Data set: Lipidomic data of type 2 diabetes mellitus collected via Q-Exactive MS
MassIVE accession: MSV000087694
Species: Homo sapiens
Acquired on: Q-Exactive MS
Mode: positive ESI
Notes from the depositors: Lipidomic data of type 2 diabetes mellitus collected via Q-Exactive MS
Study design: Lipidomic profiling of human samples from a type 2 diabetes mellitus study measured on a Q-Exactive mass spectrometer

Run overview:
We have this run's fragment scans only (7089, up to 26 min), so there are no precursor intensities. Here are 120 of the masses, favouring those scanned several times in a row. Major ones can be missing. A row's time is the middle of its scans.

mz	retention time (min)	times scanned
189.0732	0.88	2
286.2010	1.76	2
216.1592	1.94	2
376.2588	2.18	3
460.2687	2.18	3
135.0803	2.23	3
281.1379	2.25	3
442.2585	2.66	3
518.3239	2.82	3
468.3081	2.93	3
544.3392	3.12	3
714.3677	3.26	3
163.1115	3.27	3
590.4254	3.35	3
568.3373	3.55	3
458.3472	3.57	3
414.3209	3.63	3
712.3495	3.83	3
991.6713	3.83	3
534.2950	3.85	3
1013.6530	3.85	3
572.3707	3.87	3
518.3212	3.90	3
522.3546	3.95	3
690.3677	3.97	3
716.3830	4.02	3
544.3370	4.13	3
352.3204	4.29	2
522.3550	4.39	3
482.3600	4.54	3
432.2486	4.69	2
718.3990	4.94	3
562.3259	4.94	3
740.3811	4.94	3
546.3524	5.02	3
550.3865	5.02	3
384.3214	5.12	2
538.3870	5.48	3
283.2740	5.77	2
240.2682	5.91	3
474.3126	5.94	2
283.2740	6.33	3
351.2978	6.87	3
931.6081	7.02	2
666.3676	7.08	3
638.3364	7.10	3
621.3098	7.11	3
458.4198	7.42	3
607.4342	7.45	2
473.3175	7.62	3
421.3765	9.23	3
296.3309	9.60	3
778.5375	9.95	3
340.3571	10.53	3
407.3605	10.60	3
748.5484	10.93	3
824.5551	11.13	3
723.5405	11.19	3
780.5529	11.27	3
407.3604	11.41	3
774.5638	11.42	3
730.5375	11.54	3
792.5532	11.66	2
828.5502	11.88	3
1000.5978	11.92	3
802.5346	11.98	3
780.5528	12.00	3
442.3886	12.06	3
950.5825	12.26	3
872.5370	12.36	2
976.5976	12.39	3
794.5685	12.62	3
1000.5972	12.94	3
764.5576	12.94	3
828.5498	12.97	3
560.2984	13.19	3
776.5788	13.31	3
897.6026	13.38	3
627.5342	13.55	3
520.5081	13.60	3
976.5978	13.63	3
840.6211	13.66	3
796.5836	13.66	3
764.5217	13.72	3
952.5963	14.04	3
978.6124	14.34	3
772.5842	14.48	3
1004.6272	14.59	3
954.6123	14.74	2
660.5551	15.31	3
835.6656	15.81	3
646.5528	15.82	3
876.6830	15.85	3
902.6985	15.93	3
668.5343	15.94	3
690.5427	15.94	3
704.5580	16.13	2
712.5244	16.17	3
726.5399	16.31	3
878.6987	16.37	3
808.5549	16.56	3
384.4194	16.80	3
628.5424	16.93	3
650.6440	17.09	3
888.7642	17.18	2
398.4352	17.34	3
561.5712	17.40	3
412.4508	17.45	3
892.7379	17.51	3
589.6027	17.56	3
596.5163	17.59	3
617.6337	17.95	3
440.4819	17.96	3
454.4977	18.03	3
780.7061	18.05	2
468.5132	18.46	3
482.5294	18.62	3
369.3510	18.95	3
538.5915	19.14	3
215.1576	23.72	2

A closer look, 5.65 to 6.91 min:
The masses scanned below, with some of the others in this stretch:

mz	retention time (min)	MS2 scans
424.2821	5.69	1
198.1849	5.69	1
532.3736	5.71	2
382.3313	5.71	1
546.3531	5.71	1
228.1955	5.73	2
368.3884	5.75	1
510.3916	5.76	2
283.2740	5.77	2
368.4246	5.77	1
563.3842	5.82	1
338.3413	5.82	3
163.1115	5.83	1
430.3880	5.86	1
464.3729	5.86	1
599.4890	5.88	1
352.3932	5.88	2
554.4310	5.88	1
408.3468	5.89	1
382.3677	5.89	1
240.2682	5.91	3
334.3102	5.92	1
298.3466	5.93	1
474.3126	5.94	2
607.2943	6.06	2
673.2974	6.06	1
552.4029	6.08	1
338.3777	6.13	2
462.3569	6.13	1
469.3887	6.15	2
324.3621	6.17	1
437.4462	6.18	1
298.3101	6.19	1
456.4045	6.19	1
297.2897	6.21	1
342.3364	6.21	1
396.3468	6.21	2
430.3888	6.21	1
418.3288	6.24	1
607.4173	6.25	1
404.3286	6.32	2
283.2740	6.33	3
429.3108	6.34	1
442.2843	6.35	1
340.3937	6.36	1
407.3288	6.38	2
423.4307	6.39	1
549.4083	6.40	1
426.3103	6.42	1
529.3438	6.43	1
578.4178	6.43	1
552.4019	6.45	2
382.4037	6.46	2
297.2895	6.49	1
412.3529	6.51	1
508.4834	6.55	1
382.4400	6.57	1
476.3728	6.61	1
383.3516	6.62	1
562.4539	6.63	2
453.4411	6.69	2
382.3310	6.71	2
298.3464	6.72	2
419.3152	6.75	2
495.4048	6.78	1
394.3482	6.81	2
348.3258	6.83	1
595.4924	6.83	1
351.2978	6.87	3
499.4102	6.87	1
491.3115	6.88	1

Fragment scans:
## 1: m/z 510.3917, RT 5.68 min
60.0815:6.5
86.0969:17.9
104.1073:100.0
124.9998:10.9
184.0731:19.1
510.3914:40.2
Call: LPC O-18:0, C26H56NO6P, [M+H]+ (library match). Belongs to ether lysophosphatidylcholine.
Peaks: m/z 510.3914 C26H57NO6P+ precursor; m/z 184.0731 C5H15NO4P+; m/z 124.9998 C2H6O4P+; m/z 104.1073 C5H14NO+; m/z 86.0969 C5H12N+; m/z 60.0815 C3H10N+

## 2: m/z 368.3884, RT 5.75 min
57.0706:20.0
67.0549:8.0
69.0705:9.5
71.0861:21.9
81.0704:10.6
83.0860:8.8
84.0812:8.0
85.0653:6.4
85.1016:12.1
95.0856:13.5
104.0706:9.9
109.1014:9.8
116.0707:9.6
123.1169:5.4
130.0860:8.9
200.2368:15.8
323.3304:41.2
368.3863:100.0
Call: Ion formula C24H50NO+; adduct and structure open. Confidence 0.99.
Peaks: m/z 368.3863 C24H50NO+ precursor; m/z 323.3304 C22H43O+ loss of C2H7N; m/z 200.2368 C13H30N+ loss of C11H20O; m/z 123.1169 C9H15+; m/z 109.1014 C8H13+; m/z 95.0856 C7H11+; m/z 85.1016 C6H13+; m/z 85.0653 C5H9O+; m/z 84.0812 C5H10N+; m/z 83.0860 C6H11+; m/z 81.0704 C6H9+; m/z 71.0861 C5H11+; m/z 69.0705 C5H9+; m/z 67.0549 C5H7+; m/z 57.0706 C4H9+

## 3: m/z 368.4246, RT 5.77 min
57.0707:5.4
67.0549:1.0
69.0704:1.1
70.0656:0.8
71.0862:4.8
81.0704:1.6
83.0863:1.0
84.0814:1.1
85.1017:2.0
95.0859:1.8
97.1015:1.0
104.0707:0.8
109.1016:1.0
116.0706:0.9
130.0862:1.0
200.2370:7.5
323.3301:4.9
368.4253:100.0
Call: Ion C25H54N+, likely [M+H]+ of C25H53N; structure open. Confidence 0.90. Likely class: Organonitrogen compounds.
Possible structures for C25H53N [M+H]+ (probability): N-dodecyl-N-methyldodecan-1-amine, CCCCCCCCCCCCN(C)CCCCCCCCCCCC 0.41; pentacosan-1-amine, CCCCCCCCCCCCCCCCCCCCCCCCCN 0.04; none of these 0.55
Peaks: m/z 368.4253 C25H54N+ precursor; m/z 200.2370 C13H30N+ loss of C12H24; m/z 97.1015 C7H13+; m/z 85.1017 C6H13+; m/z 83.0863 C6H11+; m/z 71.0862 C5H11+; m/z 69.0704 C5H9+; m/z 57.0707 C4H9+

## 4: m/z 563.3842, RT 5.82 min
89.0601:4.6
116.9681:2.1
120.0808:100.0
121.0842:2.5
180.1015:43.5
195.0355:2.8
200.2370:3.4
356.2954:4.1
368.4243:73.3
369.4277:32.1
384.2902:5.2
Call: Best ion formula, uncertain: C35H51N2O4+. Confidence 0.71.
Peaks: m/z 384.2902 C25H38NO2+ loss of C10H13NO2; m/z 356.2954 C24H38NO+; m/z 180.1015 C10H14NO2+; m/z 120.0808 C8H10N+

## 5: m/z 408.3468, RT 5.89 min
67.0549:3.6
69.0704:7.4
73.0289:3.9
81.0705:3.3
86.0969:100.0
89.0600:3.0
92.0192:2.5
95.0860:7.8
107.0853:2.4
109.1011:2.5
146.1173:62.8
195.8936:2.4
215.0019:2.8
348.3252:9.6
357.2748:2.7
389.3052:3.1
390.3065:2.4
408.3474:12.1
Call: Ion C25H46NO3+, likely [M+H]+ of C25H45NO3; structure open. Confidence 0.91.
Peaks: m/z 408.3474 C25H46NO3+ precursor; m/z 146.1173 C7H16NO2+; m/z 95.0860 C7H11+; m/z 86.0969 C5H12N+; m/z 69.0704 C5H9+

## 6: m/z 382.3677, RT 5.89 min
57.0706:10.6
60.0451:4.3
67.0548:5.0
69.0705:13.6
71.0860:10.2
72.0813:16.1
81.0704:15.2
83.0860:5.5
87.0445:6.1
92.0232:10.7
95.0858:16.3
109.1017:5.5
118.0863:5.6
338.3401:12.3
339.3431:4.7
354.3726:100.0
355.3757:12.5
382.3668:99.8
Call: Ion formula C24H48NO2+; adduct and structure open. Confidence 0.98.
Peaks: m/z 382.3668 C24H48NO2+ precursor; m/z 354.3726 C23H48NO+ loss of CO; m/z 118.0863 C5H12NO2+; m/z 109.1017 C8H13+; m/z 95.0858 C7H11+; m/z 87.0445 C4H7O2+; m/z 83.0860 C6H11+; m/z 81.0704 C6H9+; m/z 72.0813 C4H10N+; m/z 71.0860 C5H11+; m/z 69.0705 C5H9+; m/z 67.0548 C5H7+; m/z 60.0451 C2H6NO+; m/z 57.0706 C4H9+

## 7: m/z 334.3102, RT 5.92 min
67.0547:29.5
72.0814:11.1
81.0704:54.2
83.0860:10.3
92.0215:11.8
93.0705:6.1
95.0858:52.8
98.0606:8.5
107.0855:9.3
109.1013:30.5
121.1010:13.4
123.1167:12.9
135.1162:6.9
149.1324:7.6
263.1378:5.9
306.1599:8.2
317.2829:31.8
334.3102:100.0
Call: Ion formula C22H40NO+; adduct and structure open. Confidence 1.00.
Peaks: m/z 334.3102 C22H40NO+ precursor; m/z 149.1324 C11H17+ loss of C11H23NO; m/z 135.1162 C10H15+ loss of C12H25NO; m/z 123.1167 C9H15+; m/z 121.1010 C9H13+; m/z 109.1013 C8H13+; m/z 107.0855 C8H11+; m/z 98.0606 C5H8NO+; m/z 95.0858 C7H11+; m/z 93.0705 C7H9+; m/z 83.0860 C6H11+; m/z 81.0704 C6H9+; m/z 72.0814 C4H10N+; m/z 67.0547 C5H7+

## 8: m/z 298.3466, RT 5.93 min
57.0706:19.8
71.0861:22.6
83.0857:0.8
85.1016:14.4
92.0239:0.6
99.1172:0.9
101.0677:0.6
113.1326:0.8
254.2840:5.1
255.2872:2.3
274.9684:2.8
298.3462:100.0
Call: Ion formula C20H44N+; adduct and structure open. Confidence 1.00.
Peaks: m/z 298.3462 C20H44N+ precursor; m/z 254.2840 C17H36N+ loss of C3H8; m/z 85.1016 C6H13+; m/z 71.0861 C5H11+; m/z 57.0706 C4H9+

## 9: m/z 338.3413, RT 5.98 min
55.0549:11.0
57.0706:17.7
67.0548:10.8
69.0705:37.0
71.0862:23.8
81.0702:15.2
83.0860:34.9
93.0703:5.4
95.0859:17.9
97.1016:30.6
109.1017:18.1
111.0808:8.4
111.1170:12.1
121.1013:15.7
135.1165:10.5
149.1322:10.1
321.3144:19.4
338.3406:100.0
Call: Lipid FA 22:1 amide (C22H43NO, [M+H]+), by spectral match. Belongs to fatty acid amide.
Peaks: m/z 338.3406 C22H44NO+ precursor; m/z 149.1322 C11H17+; m/z 135.1165 C10H15+; m/z 121.1013 C9H13+; m/z 111.1170 C8H15+; m/z 111.0808 C7H11O+; m/z 109.1017 C8H13+; m/z 97.1016 C7H13+; m/z 95.0859 C7H11+; m/z 93.0703 C7H9+; m/z 83.0860 C6H11+; m/z 81.0702 C6H9+; m/z 71.0862 C5H11+; m/z 69.0705 C5H9+; m/z 67.0548 C5H7+; m/z 57.0706 C4H9+; m/z 55.0549 C4H7+

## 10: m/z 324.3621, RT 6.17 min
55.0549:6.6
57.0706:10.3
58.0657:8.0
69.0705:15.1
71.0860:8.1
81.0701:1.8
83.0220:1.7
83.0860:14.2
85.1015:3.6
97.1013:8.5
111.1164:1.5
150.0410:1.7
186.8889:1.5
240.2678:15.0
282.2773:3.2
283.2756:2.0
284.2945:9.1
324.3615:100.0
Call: Ion formula C22H46N+; adduct and structure open. Confidence 1.00.
Peaks: m/z 324.3615 C22H46N+ precursor; m/z 111.1164 C8H15+; m/z 97.1013 C7H13+; m/z 85.1015 C6H13+; m/z 83.0860 C6H11+; m/z 81.0701 C6H9+; m/z 71.0860 C5H11+; m/z 69.0705 C5H9+; m/z 58.0657 C3H8N+; m/z 57.0706 C4H9+; m/z 55.0549 C4H7+

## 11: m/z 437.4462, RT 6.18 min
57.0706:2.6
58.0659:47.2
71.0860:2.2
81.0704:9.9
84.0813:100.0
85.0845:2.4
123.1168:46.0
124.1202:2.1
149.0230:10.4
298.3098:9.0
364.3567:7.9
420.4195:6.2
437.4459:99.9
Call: Ion C28H57N2O+, likely [M+H]+ of C28H56N2O; structure open. Confidence 0.98.
Possible structures for C28H56N2O [M+H]+ (probability): CCCCCCCCCCCCCCCCCCC(=O)NC1CC(C)(C)NC(C)(C)C1 (in silico) 0.19; none of these 0.81
Peaks: m/z 437.4459 C28H57N2O+ precursor; m/z 420.4195 C28H54NO+ loss of NH3; m/z 123.1168 C9H15+; m/z 84.0813 C5H10N+; m/z 81.0704 C6H9+; m/z 58.0659 C3H8N+

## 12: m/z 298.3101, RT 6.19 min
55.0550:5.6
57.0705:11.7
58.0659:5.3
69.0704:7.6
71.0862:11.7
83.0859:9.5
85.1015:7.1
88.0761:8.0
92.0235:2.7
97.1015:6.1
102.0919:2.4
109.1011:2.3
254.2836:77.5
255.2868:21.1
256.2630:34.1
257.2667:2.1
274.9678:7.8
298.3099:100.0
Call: Ion formula C19H40NO+; adduct and structure open.

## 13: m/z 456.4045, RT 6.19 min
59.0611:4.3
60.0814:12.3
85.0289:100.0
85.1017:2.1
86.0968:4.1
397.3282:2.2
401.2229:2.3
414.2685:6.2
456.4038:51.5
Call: Ion formula C27H54NO4+; adduct and structure open. Confidence 1.00.
Peaks: m/z 456.4038 C27H54NO4+ precursor; m/z 86.0968 C5H12N+; m/z 85.0289 C4H5O2+; m/z 60.0814 C3H10N+

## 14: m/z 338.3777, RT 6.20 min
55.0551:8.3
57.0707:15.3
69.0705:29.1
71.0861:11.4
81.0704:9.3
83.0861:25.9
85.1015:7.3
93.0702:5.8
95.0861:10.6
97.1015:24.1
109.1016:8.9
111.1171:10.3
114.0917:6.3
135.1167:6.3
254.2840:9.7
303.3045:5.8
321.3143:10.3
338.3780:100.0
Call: Ion formula C23H48N+; adduct and structure open. Possibly formed in the source. Confidence 0.92.
Peaks: m/z 338.3780 C23H48N+ precursor; m/z 254.2840 C17H36N+ loss of C6H12; m/z 111.1171 C8H15+; m/z 109.1016 C8H13+; m/z 97.1015 C7H13+; m/z 95.0861 C7H11+; m/z 85.1015 C6H13+; m/z 83.0861 C6H11+; m/z 81.0704 C6H9+; m/z 71.0861 C5H11+; m/z 69.0705 C5H9+; m/z 57.0707 C4H9+; m/z 55.0551 C4H7+

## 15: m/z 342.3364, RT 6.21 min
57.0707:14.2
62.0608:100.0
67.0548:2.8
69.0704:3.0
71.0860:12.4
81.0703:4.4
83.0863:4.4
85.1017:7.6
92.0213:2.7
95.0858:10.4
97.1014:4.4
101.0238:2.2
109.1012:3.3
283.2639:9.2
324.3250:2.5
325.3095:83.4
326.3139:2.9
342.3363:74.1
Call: Lipid: NAE 19:0 (C21H43NO2, [M+H]+). The spectrum gives chain length, not branching or attachment site.
Peaks: m/z 342.3363 C21H44NO2+ precursor; m/z 283.2639 C18H35O2+ loss of C3H9N; m/z 97.1014 C7H13+; m/z 95.0858 C7H11+; m/z 85.1017 C6H13+; m/z 83.0863 C6H11+; m/z 81.0703 C6H9+; m/z 71.0860 C5H11+; m/z 62.0608 C2H8NO+; m/z 57.0707 C4H9+

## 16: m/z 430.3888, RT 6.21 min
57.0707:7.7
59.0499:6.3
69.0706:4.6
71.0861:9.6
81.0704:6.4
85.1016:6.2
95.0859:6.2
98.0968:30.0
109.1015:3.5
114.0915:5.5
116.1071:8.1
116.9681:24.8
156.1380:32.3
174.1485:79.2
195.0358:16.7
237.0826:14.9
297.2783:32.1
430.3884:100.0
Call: Ion C25H52NO4+, likely [M+H]+ of C25H51NO4; structure open. Confidence 0.94. Likely class: Fatty Acyls.
Possible structures for C25H51NO4 [M+H]+ (probability): CCCCCCCCCCCCCCCC(=O)OC(C)CN(CC(C)O)CC(C)O (in silico) 0.19; none of these 0.81
Peaks: m/z 430.3884 C25H52NO4+ precursor; m/z 174.1485 C9H20NO2+; m/z 156.1380 C9H18NO+; m/z 116.1071 C6H14NO+; m/z 114.0915 C6H12NO+; m/z 109.1015 C8H13+; m/z 98.0968 C6H12N+; m/z 95.0859 C7H11+; m/z 85.1016 C6H13+; m/z 81.0704 C6H9+; m/z 71.0861 C5H11+; m/z 69.0706 C5H9+; m/z 59.0499 C3H7O+; m/z 57.0707 C4H9+

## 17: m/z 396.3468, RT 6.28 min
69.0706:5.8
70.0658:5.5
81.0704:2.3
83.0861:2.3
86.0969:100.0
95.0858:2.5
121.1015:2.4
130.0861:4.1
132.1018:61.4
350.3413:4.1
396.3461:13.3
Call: Ion C24H46NO3+, likely [M+H]+ of C24H45NO3; structure open. Confidence 0.96. Likely class: Carboxylic acids and derivatives.
Peaks: m/z 396.3461 C24H46NO3+ precursor; m/z 350.3413 C23H44NO+ loss of CH2O2; m/z 132.1018 C6H14NO2+; m/z 130.0861 C6H12NO2+; m/z 86.0969 C5H12N+; m/z 70.0658 C4H8N+; m/z 69.0706 C5H9+

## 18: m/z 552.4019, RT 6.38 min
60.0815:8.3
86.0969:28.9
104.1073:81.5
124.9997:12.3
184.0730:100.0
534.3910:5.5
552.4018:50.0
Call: Level 3: LPC 20:0 | C28H58NO7P | [M+H]+.
Peaks: m/z 552.4018 C28H59NO7P+ precursor; m/z 184.0730 C5H15NO4P+; m/z 124.9997 C2H6O4P+; m/z 104.1073 C5H14NO+; m/z 86.0969 C5H12N+; m/z 60.0815 C3H10N+

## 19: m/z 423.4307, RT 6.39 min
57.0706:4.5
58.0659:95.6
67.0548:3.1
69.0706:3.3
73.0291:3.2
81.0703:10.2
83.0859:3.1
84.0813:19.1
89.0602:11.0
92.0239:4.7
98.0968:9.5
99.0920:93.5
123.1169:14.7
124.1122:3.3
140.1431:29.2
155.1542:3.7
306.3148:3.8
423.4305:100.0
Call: Ion C27H55N2O+, likely [M+H]+ of C27H54N2O; structure open. Confidence 0.95.
Possible structures for C27H54N2O [M+H]+ (probability): N-(2,2,6,6-tetramethylpiperidin-4-yl)octadecanamide, CCCCCCCCCCCCCCCCCC(=O)NC1CC(C)(C)NC(C)(C)C1 0.39; none of these 0.61
Peaks: m/z 423.4305 C27H55N2O+ precursor; m/z 140.1431 C9H18N+; m/z 123.1169 C9H15+; m/z 99.0920 C5H11N2+; m/z 98.0968 C6H12N+; m/z 84.0813 C5H10N+; m/z 81.0703 C6H9+; m/z 58.0659 C3H8N+; m/z 57.0706 C4H9+

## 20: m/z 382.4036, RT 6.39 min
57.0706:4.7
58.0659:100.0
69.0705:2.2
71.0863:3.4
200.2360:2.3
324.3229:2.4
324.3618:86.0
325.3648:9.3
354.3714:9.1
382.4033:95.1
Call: Ion formula C25H52NO+; adduct and structure open. Confidence 0.98.
Possible structures for C25H52NO [M]+ (probability): CCCCCCCCCCCCCCCCCCCC[N+](C)(C)CC1CO1 (in silico) 0.09; CCCCCCCCCCCCCCCCCCCC[N+](C)(C)CC(C)=O (in silico) 0.04; none of these 0.87
Peaks: m/z 382.4033 C25H52NO+ precursor; m/z 58.0659 C3H8N+; m/z 57.0706 C4H9+

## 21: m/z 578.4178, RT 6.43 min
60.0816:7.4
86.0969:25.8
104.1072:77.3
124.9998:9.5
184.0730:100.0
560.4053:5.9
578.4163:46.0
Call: [M+H]+ of LPC 22:1, C30H60NO7P (rule-based lipid annotation).
Peaks: m/z 578.4163 C30H61NO7P+ precursor; m/z 184.0730 C5H15NO4P+; m/z 124.9998 C2H6O4P+; m/z 104.1072 C5H14NO+; m/z 86.0969 C5H12N+; m/z 60.0816 C3H10N+

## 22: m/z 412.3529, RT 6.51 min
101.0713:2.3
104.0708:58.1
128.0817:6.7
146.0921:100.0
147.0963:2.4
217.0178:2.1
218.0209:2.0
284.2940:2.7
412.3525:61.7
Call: Ion C23H46N3O3+, likely [M+H]+ of C23H45N3O3; structure open. Confidence 0.97.
Possible structures for C23H45N3O3 [M+H]+ (probability): CCCCCCCCCCCCCCCCCC(=O)NC(=N)N(C)CC(=O)OC (in silico) 0.13; CCCCCCCCCCCCCCCCCC(=O)N(CCCC(=O)O)C(=N)N (in silico) 0.03; none of these 0.84
Peaks: m/z 412.3525 C23H46N3O3+ precursor; m/z 146.0921 C5H12N3O2+; m/z 128.0817 C5H10N3O+; m/z 104.0708 C4H10NO2+

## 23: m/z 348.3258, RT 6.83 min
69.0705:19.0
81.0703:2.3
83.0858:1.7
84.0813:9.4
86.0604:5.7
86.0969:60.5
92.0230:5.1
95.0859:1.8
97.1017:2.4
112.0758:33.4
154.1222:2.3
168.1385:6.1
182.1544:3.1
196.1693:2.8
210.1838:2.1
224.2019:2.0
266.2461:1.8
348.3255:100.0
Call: Ion formula C23H42NO+; adduct and structure open. Confidence 1.00.
Peaks: m/z 348.3255 C23H42NO+ precursor; m/z 196.1693 C12H22NO+ loss of C11H20; m/z 182.1544 C11H20NO+ loss of C12H22; m/z 168.1385 C10H18NO+ loss of C13H24; m/z 112.0758 C6H10NO+; m/z 86.0969 C5H12N+; m/z 86.0604 C4H8NO+; m/z 84.0813 C5H10N+; m/z 69.0705 C5H9+

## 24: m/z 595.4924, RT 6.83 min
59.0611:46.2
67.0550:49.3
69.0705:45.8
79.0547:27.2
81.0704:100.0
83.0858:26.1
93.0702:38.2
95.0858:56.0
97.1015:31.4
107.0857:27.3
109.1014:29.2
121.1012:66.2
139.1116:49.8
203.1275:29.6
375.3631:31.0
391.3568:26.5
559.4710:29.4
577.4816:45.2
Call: Ion C36H67O6+, likely [M+H]+ of C36H66O6; structure open. Confidence 0.76.
Peaks: m/z 391.3568 C26H47O2+; m/z 375.3631 C26H47O+; m/z 203.1275 C10H19O4+; m/z 139.1116 C9H15O+; m/z 121.1012 C9H13+; m/z 109.1014 C8H13+; m/z 107.0857 C8H11+; m/z 97.1015 C7H13+; m/z 95.0858 C7H11+; m/z 93.0702 C7H9+; m/z 83.0858 C6H11+; m/z 81.0704 C6H9+; m/z 79.0547 C6H7+; m/z 69.0705 C5H9+; m/z 67.0550 C5H7+

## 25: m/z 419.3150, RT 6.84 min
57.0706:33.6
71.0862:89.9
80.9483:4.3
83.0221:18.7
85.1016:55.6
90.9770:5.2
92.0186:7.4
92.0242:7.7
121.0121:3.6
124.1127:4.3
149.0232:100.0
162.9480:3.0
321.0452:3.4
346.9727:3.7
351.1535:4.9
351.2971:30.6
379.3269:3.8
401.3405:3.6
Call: Ion formula C26H43O4+; adduct and structure open. This ion alone may not settle the call. Confidence 0.95.
Peaks: m/z 149.0232 C8H5O3+; m/z 85.1016 C6H13+; m/z 71.0862 C5H11+; m/z 57.0706 C4H9+

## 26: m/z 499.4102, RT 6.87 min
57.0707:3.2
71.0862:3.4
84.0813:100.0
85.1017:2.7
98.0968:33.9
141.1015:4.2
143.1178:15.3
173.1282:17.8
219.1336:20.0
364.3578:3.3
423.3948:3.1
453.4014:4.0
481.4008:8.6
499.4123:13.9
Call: Ion C28H55N2O5+; neutral C28H54N2O5, RDBE 3; structure open.
Peaks: m/z 499.4123 C28H55N2O5+ precursor; m/z 481.4008 C28H53N2O4+ loss of H2O; m/z 219.1336 C9H19N2O4+; m/z 173.1282 C8H17N2O2+; m/z 143.1178 C7H15N2O+; m/z 98.0968 C6H12N+; m/z 84.0813 C5H10N+

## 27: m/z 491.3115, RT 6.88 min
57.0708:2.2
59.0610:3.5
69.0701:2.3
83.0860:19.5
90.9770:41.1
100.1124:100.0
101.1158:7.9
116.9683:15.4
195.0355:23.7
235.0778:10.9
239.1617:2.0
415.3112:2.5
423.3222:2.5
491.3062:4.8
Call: Low-mass fragments fit 100.1124 C6H14N+, 83.0860 C6H11+. No formula scored well. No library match.

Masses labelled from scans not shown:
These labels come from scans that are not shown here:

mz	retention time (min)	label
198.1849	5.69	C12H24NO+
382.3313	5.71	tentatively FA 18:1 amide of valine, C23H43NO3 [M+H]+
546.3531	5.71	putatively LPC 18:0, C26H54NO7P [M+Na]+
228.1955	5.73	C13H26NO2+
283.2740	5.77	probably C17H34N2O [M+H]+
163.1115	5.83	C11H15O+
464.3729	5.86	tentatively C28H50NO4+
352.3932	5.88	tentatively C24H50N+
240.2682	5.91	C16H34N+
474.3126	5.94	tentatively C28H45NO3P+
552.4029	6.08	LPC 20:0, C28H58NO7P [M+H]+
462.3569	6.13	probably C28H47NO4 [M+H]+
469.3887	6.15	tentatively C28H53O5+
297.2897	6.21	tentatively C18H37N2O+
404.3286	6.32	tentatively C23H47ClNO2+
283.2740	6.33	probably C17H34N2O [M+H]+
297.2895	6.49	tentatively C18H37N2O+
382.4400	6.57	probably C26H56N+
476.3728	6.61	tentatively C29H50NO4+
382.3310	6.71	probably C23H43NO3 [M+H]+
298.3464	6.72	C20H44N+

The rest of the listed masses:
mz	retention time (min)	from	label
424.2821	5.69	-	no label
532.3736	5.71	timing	probably [M+Na]+ of the molecule that gives 510.3916 (putatively LPC O-18:0)
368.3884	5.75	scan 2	C24H50NO+
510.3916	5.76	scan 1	putatively LPC O-18:0, C26H56NO6P [M+H]+
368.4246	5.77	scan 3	probably C25H53N [M+H]+
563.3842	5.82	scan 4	tentatively C35H51N2O4+
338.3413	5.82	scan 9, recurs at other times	putatively FA 22:1 amide, C22H43NO [M+H]+, usually a lab contaminant (perhaps background, or a peak's tail)
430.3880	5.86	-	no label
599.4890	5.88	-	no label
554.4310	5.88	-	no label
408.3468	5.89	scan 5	probably C25H45NO3 [M+H]+
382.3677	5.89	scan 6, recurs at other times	C24H48NO2+ (perhaps background, or a peak's tail)
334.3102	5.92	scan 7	C22H40NO+
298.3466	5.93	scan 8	C20H44N+
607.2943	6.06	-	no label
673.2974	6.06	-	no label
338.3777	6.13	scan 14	C23H48N+
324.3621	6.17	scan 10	C22H46N+
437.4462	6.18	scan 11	probably C28H56N2O [M+H]+
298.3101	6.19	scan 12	probably C19H40NO+
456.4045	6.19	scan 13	C27H54NO4+
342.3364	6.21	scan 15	NAE 19:0, C21H43NO2 [M+H]+
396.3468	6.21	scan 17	probably C24H45NO3 [M+H]+
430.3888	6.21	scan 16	probably C25H51NO4 [M+H]+
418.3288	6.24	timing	probably [M+Na]+ of the molecule that gives 396.3468 (C24H45NO3)
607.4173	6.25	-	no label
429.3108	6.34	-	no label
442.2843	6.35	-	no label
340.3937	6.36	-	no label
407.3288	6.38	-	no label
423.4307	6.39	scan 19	probably C27H54N2O [M+H]+
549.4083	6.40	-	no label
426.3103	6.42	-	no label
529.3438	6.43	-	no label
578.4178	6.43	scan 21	LPC 22:1, C30H60NO7P [M+H]+
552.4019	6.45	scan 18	LPC 20:0, C28H58NO7P [M+H]+
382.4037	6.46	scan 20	C25H52NO+
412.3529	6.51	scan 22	probably C23H45N3O3 [M+H]+
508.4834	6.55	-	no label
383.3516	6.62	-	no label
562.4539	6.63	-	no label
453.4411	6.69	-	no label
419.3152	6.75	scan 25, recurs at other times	probably C26H43O4+ (perhaps background, or a peak's tail)
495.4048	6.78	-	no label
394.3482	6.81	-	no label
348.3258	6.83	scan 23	C23H42NO+
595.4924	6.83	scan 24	probably C36H66O6 [M+H]+
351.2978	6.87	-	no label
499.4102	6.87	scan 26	C28H55N2O5+
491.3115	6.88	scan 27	no label

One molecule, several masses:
- At 5.76 min, 2 masses probably come from one molecule, putatively LPC O-18:0 (C26H56NO6P): 510.3916 [M+H]+ and 532.3736 [M+Na]+.
- At 6.21 min, 2 masses probably come from one molecule, C24H45NO3: 396.3468 [M+H]+ and 418.3288 [M+Na]+.